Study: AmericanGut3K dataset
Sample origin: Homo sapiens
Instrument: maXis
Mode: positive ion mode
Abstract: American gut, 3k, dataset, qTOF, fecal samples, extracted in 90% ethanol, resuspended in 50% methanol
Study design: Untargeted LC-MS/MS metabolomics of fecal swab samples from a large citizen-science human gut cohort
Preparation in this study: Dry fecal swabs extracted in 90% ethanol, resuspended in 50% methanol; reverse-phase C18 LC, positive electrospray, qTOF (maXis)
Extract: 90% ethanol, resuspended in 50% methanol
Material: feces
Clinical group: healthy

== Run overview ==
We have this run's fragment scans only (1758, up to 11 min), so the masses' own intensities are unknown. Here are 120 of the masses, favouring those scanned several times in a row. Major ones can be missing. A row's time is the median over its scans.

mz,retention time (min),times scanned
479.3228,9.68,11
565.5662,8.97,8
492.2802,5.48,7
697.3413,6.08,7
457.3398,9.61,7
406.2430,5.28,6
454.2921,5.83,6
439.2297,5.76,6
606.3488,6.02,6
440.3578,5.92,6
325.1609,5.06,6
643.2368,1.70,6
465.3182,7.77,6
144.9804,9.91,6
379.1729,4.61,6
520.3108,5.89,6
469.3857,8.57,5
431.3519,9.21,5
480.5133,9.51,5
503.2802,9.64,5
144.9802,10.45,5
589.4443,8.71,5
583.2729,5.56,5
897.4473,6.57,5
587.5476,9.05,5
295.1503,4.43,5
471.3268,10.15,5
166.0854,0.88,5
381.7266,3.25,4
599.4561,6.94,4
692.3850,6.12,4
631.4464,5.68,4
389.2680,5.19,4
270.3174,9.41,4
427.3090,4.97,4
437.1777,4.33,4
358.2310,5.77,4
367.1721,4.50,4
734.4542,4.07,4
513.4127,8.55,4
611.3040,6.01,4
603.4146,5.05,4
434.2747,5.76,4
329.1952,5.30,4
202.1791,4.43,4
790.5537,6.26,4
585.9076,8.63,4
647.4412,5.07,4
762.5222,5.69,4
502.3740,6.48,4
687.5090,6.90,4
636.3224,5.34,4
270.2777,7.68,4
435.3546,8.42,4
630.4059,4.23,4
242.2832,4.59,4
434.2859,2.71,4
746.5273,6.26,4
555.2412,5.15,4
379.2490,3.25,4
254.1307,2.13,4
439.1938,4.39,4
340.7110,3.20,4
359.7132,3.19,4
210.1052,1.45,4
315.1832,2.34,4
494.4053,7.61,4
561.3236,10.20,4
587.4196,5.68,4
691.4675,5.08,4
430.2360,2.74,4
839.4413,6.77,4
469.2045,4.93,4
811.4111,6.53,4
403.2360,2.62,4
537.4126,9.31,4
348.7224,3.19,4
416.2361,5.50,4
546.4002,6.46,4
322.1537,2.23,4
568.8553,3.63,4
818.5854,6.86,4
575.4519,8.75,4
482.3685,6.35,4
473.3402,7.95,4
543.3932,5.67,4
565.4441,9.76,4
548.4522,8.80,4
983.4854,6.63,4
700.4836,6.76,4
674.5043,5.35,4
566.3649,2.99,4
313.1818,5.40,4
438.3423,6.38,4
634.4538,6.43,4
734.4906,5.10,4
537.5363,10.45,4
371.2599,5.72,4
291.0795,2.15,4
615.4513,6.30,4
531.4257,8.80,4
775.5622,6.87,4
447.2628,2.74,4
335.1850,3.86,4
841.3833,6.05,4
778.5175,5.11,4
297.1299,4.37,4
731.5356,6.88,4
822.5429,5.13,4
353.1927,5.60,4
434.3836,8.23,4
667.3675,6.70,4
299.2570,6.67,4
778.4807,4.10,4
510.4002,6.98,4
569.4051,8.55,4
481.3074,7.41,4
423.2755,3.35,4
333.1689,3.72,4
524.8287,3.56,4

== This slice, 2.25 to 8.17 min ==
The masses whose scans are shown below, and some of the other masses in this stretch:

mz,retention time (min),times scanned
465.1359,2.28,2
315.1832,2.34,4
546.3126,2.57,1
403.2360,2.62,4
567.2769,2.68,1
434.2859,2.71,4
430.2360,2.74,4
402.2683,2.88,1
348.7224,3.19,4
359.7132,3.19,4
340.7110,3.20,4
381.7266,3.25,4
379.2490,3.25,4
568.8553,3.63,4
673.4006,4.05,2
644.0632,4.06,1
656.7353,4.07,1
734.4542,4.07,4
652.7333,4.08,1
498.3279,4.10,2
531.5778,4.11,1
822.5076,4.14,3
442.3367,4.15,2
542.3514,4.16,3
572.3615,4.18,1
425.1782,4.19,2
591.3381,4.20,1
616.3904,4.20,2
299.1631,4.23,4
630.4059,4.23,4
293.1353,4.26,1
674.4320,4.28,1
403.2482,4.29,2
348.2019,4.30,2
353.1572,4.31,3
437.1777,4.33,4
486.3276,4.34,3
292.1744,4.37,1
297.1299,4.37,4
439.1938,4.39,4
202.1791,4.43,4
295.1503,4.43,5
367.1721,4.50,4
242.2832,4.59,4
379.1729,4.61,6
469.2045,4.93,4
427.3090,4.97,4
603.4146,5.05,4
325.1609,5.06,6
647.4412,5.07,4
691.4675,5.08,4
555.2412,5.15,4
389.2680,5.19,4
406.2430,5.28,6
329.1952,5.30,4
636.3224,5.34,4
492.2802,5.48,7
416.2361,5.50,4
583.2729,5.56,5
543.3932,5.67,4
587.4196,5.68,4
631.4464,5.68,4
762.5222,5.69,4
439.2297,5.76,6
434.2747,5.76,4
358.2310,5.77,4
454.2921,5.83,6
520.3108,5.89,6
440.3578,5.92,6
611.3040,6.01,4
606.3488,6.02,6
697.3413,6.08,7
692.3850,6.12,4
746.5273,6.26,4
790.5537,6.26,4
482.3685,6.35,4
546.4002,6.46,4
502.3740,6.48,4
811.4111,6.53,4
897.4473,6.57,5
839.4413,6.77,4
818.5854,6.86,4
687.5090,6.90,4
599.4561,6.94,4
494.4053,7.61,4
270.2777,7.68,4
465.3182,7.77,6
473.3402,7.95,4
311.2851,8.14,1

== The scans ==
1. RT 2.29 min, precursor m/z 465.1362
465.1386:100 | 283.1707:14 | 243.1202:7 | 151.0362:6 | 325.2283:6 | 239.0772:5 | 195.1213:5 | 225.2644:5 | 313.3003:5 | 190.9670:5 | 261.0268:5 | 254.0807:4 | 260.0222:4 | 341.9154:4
Ion formula probably C20H26NaO11+.

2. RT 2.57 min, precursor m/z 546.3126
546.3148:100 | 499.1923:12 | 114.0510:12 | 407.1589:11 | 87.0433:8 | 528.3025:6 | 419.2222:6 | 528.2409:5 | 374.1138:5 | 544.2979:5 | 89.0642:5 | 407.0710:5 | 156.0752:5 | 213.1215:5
Mass differences fit H2O to 528.3025. Low-mass fragments fit 87.0433 C4H7O2+.

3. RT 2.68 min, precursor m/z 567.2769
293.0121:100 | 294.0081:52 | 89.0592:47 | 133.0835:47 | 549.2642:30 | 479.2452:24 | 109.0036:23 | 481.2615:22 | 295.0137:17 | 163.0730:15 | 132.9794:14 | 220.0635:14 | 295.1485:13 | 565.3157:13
Mass differences fit H2O to 549.2642. Low-mass fragments fit 89.0592 C4H9O2+.

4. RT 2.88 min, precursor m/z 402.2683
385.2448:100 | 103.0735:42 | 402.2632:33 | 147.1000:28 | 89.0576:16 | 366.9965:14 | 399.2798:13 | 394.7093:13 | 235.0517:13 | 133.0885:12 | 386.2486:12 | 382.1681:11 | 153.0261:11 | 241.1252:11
Likely COCCOCCOCCOCCOCCOCCOCCOCCO (C17H36O9, [M+NH4]+).

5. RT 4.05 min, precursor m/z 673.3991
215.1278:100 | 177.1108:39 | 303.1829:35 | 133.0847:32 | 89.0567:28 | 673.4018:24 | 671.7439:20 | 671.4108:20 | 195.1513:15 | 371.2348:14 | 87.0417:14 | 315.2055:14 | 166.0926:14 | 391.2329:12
Ion formula probably C31H61O15+. This scan alone may not settle the call.

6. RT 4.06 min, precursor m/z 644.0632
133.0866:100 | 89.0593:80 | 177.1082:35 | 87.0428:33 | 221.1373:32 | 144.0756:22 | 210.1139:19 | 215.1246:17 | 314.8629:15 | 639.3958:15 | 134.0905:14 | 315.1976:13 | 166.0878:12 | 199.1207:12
Low-mass fragments fit 144.0756 C5H10N3O2+, 133.0866 C6H13O3+, 89.0593 C4H9O2+.

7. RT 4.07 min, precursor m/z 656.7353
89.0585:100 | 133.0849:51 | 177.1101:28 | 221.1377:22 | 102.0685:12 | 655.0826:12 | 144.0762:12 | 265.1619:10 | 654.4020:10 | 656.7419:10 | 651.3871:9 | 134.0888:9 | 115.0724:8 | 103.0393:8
Low-mass fragments fit 144.0762 C5H10N3O2+, 103.0393 C4H7O3+.

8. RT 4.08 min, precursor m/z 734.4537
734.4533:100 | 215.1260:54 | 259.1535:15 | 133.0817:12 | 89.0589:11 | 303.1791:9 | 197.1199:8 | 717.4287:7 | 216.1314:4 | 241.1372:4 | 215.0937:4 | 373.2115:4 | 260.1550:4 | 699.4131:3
Ion C33H68NO16+, likely [M+NH4]+ of C33H64O16; structure open. (p = 0.89).
Peak formulas, by exact mass: m/z 89.0589 C4H9O2+; m/z 197.1199 C14H15N+•; m/z 215.1260 C11H19O4+; m/z 259.1535 C13H23O5+; m/z 303.1791 C15H27O6+; m/z 699.4131 C33H63O15+ (H2O + NH3 lost); m/z 717.4287 C33H65O16+ (NH3 lost); m/z 734.4533 C33H68NO16+ precursor
Ranked candidates for C33H64O16 [M+NH4]+: O=C(O)CCCCCCCC(=O)OCCOCCOCCOCCOCCOCCOCCOCCOCCOCCOCCOCCO (in silico) (0.19); not listed (0.81)

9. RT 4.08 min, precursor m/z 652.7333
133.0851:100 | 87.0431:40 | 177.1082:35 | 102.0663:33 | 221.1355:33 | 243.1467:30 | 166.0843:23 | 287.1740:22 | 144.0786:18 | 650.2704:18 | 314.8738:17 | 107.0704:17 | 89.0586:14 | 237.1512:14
Low-mass fragments fit 107.0704 C4H11O3+, 89.0586 C4H9O2+, 87.0431 C4H7O2+.

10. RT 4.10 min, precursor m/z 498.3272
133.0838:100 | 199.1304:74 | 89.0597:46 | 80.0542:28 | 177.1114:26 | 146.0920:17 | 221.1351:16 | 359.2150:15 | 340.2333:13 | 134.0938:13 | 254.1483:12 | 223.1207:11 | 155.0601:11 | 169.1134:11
Ion formula probably C23H48NO10+. This scan alone may not settle the call. Much of the strong signal is not assigned to this ion.

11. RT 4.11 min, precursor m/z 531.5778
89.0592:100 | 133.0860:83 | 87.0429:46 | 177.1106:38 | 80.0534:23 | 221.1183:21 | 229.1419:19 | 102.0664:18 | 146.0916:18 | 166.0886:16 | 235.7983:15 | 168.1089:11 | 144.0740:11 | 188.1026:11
Low-mass fragments fit 146.0916 C5H12N3O2+, 133.0860 C6H13O3+, 89.0592 C4H9O2+, 87.0429 C4H7O2+.

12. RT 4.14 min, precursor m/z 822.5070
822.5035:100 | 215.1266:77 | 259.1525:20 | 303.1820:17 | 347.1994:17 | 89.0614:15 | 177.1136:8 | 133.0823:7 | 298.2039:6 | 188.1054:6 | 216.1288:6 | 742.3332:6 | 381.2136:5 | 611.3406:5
Ion formula probably C37H76NO18+. This scan alone may not settle the call. (p = 0.87).
Peak formulas, by exact mass: m/z 188.1054 C12H14NO+; m/z 215.1266 C11H19O4+; m/z 259.1525 C13H23O5+; m/z 303.1820 C18H25NO3+•; m/z 347.1994 C24H27O2+; m/z 822.5035 C37H76NO18+ precursor

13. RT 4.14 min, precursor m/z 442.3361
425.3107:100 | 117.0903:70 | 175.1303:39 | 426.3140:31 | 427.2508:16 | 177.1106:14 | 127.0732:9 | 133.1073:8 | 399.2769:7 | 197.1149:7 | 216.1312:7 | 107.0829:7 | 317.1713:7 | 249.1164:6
[M+NH4]+ of C21H44O8; a weak lead is PPG (7), CC(O)COC(C)COC(C)COC(C)COC(C)COC(C)COC(C)CO or something close to it. (p = 0.64).
Peak formulas, by exact mass: m/z 117.0903 C6H13O2+; m/z 425.3107 C21H45O8+ (NH3 lost)
Ranked candidates for C21H44O8 [M+NH4]+: PPG (7), CC(O)COC(C)COC(C)COC(C)COC(C)COC(C)COC(C)CO (0.43); CC(O)COCC(C)OCC(C)OCC(C)OCC(C)OCC(C)OCC(C)O (0.04); not listed (0.53)

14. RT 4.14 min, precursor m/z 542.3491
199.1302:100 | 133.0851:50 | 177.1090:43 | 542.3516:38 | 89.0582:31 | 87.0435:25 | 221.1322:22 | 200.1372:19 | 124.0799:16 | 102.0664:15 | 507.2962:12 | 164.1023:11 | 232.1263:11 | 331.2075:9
Low-mass fragments fit 87.0435 C4H7O2+.

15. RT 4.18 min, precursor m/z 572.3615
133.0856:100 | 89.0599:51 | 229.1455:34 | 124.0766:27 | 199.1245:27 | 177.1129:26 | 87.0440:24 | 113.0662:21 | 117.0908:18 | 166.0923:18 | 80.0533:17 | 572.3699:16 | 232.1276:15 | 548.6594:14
Ion formula probably C26H54NO12+. This scan alone may not settle the call.

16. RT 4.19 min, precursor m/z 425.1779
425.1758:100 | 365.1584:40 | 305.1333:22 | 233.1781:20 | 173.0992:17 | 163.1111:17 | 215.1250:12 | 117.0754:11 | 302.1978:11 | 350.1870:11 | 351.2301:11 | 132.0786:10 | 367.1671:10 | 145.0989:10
Ion formula probably C19H30NaO9+. Another ion of the same compound would help confirm this.

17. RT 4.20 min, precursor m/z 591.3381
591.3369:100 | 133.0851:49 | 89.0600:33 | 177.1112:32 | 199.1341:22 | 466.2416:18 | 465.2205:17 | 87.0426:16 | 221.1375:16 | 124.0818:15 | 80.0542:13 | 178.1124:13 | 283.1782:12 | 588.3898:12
Ion formula probably C29H51O12+. This scan alone may not settle the call.

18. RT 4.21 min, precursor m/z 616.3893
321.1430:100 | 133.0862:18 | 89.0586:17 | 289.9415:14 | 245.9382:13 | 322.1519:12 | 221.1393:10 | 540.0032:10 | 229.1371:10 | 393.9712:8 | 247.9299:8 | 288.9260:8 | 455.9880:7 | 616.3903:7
Ion formula probably C28H58NO13+. This scan alone may not settle the call. (p = 0.79).
Peak formulas, by exact mass: m/z 89.0586 C4H9O2+; m/z 133.0862 C6H13O3+; m/z 221.1393 C10H21O5+; m/z 616.3903 C28H58NO13+ precursor

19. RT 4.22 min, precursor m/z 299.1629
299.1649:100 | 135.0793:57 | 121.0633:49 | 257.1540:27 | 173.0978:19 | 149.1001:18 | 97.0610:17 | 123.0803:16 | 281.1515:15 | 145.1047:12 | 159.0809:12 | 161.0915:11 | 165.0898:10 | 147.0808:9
Mass differences fit H2O to 281.1515.

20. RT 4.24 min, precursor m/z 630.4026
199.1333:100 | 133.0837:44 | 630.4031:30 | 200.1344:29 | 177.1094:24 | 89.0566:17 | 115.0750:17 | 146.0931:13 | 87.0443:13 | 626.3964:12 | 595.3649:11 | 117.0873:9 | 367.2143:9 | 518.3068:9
Ion C29H60NO13+, likely [M+NH4]+ of C29H56O13; structure open. This scan alone may not settle the call. (p = 0.72).
Peak formulas, by exact mass: m/z 87.0443 C4H7O2+; m/z 115.0750 C6H11O2+; m/z 199.1333 C11H19O3+; m/z 595.3649 C29H55O12+ (H2O + NH3 lost); m/z 630.4031 C29H60NO13+ precursor

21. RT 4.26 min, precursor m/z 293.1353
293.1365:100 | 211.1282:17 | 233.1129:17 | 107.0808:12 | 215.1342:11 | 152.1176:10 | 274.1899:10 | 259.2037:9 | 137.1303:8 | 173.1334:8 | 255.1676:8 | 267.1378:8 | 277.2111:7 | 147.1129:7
Ion formula probably C14H22NaO5+. This scan alone may not settle the call.

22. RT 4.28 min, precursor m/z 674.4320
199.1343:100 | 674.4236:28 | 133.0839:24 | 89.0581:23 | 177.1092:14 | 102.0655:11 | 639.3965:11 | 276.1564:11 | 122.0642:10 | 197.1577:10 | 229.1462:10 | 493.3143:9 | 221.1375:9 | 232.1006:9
Ion formula probably C31H64NO14+. This scan alone may not settle the call. (p = 0.77).
Peak formulas, by exact mass: m/z 199.1343 C14H17N+•; m/z 221.1375 C10H21O5+; m/z 639.3965 C31H59O13+ (H2O + NH3 lost); m/z 674.4236 C31H64NO14+ precursor

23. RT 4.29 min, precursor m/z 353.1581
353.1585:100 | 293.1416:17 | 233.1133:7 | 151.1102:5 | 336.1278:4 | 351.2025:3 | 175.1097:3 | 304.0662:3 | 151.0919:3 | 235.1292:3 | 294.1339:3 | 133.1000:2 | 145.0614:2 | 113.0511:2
Ion formula probably C16H26NaO7+. This scan alone may not settle the call.

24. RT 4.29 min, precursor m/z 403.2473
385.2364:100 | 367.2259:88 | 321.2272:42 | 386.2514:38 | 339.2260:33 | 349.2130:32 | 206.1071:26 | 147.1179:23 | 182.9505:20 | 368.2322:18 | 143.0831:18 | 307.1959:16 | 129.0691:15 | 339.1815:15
Ion formula C24H35O5+; adduct and structure open.

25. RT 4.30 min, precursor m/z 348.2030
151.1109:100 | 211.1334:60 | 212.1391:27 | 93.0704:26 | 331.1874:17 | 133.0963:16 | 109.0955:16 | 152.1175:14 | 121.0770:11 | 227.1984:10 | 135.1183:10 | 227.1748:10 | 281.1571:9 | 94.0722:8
Ion formula probably C16H30NO7+. This scan alone may not settle the call. (p = 0.83).
Peak formulas, by exact mass: m/z 93.0704 C7H9+; m/z 151.1109 C10H15O+ (C6H15NO6 lost); m/z 211.1334 C12H19O3+ (C4H11NO4 lost); m/z 281.1571 C12H25O7+ (C4H5N lost)
Ranked candidates for C16H26O7 [M+NH4]+: Picrocrocin, CC1=C(C=O)C(C)(C)CC(OC2OC(CO)C(O)C(O)C2O)C1 (0.06); CCCC1(CCOC(C)=O)CC(OC(C)=O)C(COC(C)=O)O1 (0.04); not listed (0.90)

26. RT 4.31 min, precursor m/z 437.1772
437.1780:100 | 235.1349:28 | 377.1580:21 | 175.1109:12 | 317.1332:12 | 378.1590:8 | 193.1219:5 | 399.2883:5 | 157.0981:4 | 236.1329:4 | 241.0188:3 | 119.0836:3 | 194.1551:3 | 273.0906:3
Ion formula probably C20H30NaO9+.

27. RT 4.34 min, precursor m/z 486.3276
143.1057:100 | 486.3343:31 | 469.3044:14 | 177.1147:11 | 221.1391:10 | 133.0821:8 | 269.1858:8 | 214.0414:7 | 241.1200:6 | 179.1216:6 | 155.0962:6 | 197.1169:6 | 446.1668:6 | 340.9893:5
Ion C22H48NO10+, likely [M+NH4]+ of C22H44O10; structure open. This scan alone may not settle the call. (p = 0.90).
Peak formulas, by exact mass: m/z 143.1057 C8H15O2+; m/z 197.1169 C11H17O3+; m/z 221.1391 C10H21O5+
Ranked candidates for C22H44O10 [M+NH4]+: CCCCCC(=O)OCCOCCOCCOCCOCCOCCOCCOCCO (0.37); not listed (0.63)

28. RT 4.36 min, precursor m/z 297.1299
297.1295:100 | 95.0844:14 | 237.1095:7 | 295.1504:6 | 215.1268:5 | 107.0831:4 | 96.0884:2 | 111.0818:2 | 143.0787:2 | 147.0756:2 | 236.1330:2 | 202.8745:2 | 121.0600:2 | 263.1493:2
Ion formula C13H22NaO6+; adduct and structure open. This scan alone may not settle the call.

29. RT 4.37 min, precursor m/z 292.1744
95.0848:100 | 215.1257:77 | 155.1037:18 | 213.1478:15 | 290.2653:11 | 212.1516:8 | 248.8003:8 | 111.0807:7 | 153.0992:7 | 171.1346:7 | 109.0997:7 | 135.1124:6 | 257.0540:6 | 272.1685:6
Ion C13H26NO6+, likely [M+NH4]+ of C13H22O6; structure open. This scan alone may not settle the call. (p = 0.74).
Peak formulas, by exact mass: m/z 95.0848 C7H11+ (C6H15NO6 lost); m/z 111.0807 C7H11O+ (C6H15NO5 lost); m/z 213.1478 C12H21O3+ (CH5NO3 lost)

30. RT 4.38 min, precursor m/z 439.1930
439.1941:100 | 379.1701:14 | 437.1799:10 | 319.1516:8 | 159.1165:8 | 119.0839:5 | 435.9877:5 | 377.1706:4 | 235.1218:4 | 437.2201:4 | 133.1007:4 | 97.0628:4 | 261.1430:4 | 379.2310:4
Ion formula probably C20H32NaO9+.

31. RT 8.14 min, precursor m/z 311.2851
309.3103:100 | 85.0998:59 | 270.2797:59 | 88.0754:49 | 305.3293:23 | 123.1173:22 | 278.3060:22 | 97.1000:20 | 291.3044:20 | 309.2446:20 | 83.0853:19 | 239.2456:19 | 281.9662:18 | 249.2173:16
Low-mass fragments fit 97.1000 C7H13+, 88.0754 C4H10NO+, 83.0853 C6H11+.

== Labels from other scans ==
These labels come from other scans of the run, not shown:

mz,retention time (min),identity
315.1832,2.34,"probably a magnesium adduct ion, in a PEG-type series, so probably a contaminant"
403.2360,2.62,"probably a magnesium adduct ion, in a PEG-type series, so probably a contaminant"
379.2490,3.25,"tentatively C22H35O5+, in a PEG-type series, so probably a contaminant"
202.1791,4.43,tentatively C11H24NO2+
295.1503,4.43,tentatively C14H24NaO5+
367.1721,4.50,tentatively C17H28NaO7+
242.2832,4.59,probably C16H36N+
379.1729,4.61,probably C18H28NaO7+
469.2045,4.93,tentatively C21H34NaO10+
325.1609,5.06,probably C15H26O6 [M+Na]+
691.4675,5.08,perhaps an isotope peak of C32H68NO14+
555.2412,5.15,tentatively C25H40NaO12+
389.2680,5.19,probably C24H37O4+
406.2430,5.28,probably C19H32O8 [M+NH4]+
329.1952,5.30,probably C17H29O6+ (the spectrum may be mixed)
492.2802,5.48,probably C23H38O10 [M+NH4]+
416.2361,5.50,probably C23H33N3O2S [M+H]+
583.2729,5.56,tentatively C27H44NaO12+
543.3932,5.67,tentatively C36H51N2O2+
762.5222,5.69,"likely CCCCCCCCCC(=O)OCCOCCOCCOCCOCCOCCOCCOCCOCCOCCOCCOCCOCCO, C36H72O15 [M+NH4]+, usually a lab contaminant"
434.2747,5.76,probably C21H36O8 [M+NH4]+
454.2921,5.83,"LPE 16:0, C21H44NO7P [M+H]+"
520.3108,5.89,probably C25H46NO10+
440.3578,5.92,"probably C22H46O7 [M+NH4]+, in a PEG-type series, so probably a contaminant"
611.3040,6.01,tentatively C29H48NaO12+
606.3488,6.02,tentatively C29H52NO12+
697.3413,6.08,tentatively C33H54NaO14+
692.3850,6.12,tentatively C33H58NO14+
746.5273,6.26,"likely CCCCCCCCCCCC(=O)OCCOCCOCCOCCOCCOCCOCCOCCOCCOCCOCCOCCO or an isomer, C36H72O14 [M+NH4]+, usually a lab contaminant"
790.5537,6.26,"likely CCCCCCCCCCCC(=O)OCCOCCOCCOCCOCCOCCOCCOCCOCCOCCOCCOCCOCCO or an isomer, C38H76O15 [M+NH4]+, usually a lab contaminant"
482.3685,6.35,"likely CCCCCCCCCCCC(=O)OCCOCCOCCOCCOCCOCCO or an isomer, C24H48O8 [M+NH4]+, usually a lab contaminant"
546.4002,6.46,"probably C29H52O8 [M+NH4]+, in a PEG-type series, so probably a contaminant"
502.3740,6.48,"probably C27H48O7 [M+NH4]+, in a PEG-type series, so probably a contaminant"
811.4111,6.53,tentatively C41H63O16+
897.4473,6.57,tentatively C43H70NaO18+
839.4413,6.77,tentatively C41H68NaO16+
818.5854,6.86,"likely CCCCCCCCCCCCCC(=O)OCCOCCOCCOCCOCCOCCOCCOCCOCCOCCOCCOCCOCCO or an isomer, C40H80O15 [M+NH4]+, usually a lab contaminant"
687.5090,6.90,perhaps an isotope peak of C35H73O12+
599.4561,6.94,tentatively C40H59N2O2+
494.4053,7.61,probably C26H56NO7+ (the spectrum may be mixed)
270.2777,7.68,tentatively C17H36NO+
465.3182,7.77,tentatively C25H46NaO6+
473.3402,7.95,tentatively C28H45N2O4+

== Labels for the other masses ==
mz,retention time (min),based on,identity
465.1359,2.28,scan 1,tentatively C20H26NaO11+
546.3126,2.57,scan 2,unlabelled
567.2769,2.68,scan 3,unlabelled
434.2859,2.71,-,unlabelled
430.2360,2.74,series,"likely an ethoxylated polymer, in a series with steps of C2H4O"
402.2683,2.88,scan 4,"likely COCCOCCOCCOCCOCCOCCOCCOCCO, C17H36O9 [M+NH4]+, usually a lab contaminant"
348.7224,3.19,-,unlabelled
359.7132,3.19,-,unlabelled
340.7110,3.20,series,"likely an ethoxylated polymer, in a series with steps of C2H4O"
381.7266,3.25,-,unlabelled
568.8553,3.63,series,"likely an ethoxylated polymer, in a series with steps of C2H4O"
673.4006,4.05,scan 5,tentatively C31H61O15+
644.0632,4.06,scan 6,unlabelled
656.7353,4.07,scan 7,unlabelled
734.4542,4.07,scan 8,probably C33H64O16 [M+NH4]+
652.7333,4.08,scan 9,unlabelled
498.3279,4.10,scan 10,"tentatively C23H48NO10+ (the spectrum may be mixed), in a PEG-type series, so probably a contaminant"
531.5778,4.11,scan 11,unlabelled
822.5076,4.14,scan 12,tentatively C37H76NO18+
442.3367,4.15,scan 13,"tentatively PPG (7) or an isomer, C21H44O8 [M+NH4]+, usually a lab contaminant"
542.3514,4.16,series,"likely an ethoxylated polymer, in a series with steps of C2H4O"
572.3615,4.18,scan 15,tentatively C26H54NO12+
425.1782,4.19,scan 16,tentatively C19H30NaO9+
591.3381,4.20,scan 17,tentatively C29H51O12+
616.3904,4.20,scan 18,tentatively C28H58NO13+
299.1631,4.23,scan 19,unlabelled
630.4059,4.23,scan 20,"probably C29H56O13 [M+NH4]+, in a PEG-type series, so probably a contaminant"
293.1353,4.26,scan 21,tentatively C14H22NaO5+
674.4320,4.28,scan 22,"tentatively C31H64NO14+, in a PEG-type series, so probably a contaminant"
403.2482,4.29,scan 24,probably C24H35O5+
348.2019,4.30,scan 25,tentatively C16H30NO7+
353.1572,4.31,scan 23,tentatively C16H26NaO7+
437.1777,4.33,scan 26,tentatively C20H30NaO9+
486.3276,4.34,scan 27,probably C22H44O10 [M+NH4]+
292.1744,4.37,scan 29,probably C13H22O6 [M+NH4]+
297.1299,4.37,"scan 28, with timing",probably [M+Na]+ of the molecule that gives 292.1744 (C13H22O6)
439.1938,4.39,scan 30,tentatively C20H32NaO9+
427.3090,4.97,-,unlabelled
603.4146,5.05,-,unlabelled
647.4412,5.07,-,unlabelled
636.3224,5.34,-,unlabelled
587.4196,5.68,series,"likely an ethoxylated polymer, in a series with steps of C2H4O"
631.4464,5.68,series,"likely an ethoxylated polymer, in a series with steps of C2H4O"
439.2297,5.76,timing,probably [M+Na]+ of the molecule that gives 434.2747 (C21H36O8)
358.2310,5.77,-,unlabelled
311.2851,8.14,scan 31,unlabelled

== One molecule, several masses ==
- At 4.37 min, 2 masses probably come from one molecule, C13H22O6: 292.1744 [M+NH4]+ and 297.1299 [M+Na]+.
- At 5.76 min, 2 masses probably come from one molecule, C21H36O8: 434.2747 [M+NH4]+ and 439.2297 [M+Na]+.